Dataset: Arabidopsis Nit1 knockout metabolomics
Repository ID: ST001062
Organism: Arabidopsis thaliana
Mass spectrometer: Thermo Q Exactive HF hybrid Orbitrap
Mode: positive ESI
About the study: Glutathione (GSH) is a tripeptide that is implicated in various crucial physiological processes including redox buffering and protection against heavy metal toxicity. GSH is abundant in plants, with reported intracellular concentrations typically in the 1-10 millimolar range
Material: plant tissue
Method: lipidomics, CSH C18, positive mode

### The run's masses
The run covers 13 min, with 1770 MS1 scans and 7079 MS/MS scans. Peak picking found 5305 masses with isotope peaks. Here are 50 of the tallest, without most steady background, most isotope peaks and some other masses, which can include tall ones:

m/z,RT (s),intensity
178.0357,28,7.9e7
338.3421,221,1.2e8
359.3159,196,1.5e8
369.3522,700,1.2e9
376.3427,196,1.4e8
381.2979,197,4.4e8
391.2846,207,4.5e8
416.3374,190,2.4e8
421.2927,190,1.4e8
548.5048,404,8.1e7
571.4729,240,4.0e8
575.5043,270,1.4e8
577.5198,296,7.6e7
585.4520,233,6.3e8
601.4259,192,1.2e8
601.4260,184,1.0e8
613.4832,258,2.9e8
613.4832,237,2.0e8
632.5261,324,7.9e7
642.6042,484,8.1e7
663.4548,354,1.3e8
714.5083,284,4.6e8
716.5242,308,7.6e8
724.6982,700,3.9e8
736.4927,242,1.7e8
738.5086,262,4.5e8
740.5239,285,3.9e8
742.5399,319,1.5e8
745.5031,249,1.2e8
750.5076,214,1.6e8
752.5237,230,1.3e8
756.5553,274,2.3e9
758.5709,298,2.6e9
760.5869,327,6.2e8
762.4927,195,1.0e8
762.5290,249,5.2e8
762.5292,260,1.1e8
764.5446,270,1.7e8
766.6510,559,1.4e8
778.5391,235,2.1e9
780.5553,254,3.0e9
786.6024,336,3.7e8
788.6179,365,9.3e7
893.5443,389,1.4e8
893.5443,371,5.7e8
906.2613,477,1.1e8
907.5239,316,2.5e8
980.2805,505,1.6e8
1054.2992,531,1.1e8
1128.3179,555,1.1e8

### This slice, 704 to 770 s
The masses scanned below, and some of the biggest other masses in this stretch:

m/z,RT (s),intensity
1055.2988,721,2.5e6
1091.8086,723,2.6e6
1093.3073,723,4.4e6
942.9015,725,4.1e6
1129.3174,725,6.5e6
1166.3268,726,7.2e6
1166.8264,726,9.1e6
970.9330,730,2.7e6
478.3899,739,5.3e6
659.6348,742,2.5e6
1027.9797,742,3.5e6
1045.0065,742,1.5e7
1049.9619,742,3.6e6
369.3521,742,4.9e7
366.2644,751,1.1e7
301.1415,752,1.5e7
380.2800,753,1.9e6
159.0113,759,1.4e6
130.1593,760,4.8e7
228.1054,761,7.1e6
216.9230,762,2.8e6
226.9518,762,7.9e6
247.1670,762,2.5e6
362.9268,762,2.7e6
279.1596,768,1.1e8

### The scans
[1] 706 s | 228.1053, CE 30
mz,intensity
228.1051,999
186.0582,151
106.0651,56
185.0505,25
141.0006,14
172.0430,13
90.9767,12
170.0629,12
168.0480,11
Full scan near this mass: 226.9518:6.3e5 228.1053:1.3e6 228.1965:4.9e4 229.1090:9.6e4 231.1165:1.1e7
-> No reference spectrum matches. Ranked ion formulas (unconfirmed): C11H18NO2S+ 0.84. If right, neutral C11H17NO2S, [M+H]+. If C11H18NO2S+: fragment formulas: 186.0582 C8H12NO2S+, 172.0430 C7H10NO2S+, 170.0629 C8H12NOS+, 168.0480 C8H10NOS+, 141.0006 C6H5O2S+, 106.0651 C7H8N+. Mass differences fit C3H6 to 186.0582.

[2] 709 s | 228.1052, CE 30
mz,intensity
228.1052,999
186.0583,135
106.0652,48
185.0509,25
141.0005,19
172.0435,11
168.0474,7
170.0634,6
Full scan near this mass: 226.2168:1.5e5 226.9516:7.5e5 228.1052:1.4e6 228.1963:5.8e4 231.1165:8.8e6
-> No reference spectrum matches. Ranked ion formulas (unconfirmed): C11H18NO2S+ 0.78. If right, neutral C11H17NO2S, [M+H]+. If C11H18NO2S+: fragment formulas: 186.0583 C8H12NO2S+, 172.0435 C7H10NO2S+, 170.0634 C8H12NOS+, 168.0474 C8H10NOS+, 141.0005 C6H5O2S+, 106.0652 C7H8N+. Mass differences fit C3H6 to 186.0583.

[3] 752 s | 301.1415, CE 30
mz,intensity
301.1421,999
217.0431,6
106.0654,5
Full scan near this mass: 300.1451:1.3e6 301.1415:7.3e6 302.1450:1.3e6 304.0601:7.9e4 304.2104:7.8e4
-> Tentative composition C16H22NaO4+. A better scan would help confirm this.

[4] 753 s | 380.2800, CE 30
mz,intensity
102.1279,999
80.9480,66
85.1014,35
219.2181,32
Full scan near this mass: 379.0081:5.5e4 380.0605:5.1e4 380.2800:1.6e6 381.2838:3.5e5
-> Tentative composition C22H38NO4+. Confidence 0.82.
Annotated peaks: 102.1279 = C6H16N+

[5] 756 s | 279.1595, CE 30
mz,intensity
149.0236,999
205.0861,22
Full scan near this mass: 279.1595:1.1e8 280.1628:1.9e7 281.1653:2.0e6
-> [M+H]+ of C16H22O4; a weak lead is Dibutyl phthalate, CCCCOC(=O)c1ccccc1C(=O)OCCCC or something close to it. Confidence 0.64.
Candidates for C16H22O4 [M+H]+, with the chance of each: Dibutyl phthalate, CCCCOC(=O)c1ccccc1C(=O)OCCCC 48% | Diisobutyl phthalate, CC(C)COC(=O)c1ccccc1C(=O)OCC(C)C 6% | Octyl hydrogen phthalate, CCCCCCCCOC(=O)c1ccccc1C(=O)O 5% | MEHP, CCCCC(CC)COC(=O)c1ccccc1C(=O)O 3% | not listed 38%
Annotated peaks: 149.0236 = C8H5O3+

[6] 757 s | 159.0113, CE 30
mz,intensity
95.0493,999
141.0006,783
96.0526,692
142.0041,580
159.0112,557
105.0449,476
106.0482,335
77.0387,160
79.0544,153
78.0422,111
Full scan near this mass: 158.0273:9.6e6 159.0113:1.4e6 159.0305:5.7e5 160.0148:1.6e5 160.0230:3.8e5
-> [M+H]+ of C6H6O3S: Benzenesulfonic acid, O=S(=O)(O)c1ccccc1.

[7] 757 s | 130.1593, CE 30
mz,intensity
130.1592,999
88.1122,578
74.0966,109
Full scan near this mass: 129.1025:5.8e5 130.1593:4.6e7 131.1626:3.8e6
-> The ion is C8H20N+. Confidence 1.00. Likely class: Organonitrogen compounds.
Annotated peaks: 74.0966 = C4H12N+ (loss of C4H8) | 88.1122 = C5H14N+ (loss of C3H6) | 130.1592 = C8H20N+ (precursor)

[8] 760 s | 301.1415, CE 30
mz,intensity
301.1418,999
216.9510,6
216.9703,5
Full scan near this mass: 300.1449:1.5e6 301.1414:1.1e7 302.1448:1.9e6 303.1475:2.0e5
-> Tentative composition C16H22NaO4+. A better scan would help confirm this.

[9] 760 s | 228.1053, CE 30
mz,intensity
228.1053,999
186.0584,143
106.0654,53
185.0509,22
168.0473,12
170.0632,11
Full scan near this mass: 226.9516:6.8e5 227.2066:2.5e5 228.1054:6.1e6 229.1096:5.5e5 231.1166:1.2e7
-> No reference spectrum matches. Ranked ion formulas (unconfirmed): C11H18NO2S+ 0.88. If right, neutral C11H17NO2S, [M+H]+. If C11H18NO2S+: assigned product ions: 186.0584 C8H12NO2S+, 170.0632 C8H12NOS+, 168.0473 C8H10NOS+, 106.0654 C7H8N+. Mass differences fit C3H6 to 186.0584.

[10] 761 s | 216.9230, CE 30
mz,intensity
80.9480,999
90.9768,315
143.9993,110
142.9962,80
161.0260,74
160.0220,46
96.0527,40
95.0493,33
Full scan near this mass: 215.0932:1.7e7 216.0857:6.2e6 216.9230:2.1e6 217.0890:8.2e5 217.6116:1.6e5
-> Probably not a sample metabolite as such: salt cluster ion, C2O2ClF3Na3+. Confidence 0.97.

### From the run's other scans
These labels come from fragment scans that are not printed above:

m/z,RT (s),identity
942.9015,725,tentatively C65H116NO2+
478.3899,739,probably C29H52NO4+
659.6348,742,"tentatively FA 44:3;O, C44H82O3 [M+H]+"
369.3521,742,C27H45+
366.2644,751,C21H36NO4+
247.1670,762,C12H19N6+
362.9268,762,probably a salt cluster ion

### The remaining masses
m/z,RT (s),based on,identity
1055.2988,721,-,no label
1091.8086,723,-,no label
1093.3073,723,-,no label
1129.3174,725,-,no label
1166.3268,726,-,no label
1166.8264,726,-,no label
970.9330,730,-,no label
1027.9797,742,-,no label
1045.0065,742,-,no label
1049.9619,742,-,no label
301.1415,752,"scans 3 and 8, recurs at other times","tentatively C16H22NaO4+ (perhaps background, or a peak's tail)"
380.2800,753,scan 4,tentatively C22H38NO4+
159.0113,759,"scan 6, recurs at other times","likely Benzenesulfonic acid, C6H6O3S [M+H]+, usually a lab contaminant (perhaps background, or a peak's tail)"
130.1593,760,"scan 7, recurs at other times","C8H20N+ (perhaps background, or a peak's tail)"
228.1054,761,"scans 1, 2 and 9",no label
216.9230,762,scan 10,probably a salt cluster ion
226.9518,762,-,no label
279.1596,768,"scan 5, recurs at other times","tentatively Dibutyl phthalate or an isomer, C16H22O4 [M+H]+, usually a lab contaminant (perhaps background, or a peak's tail)"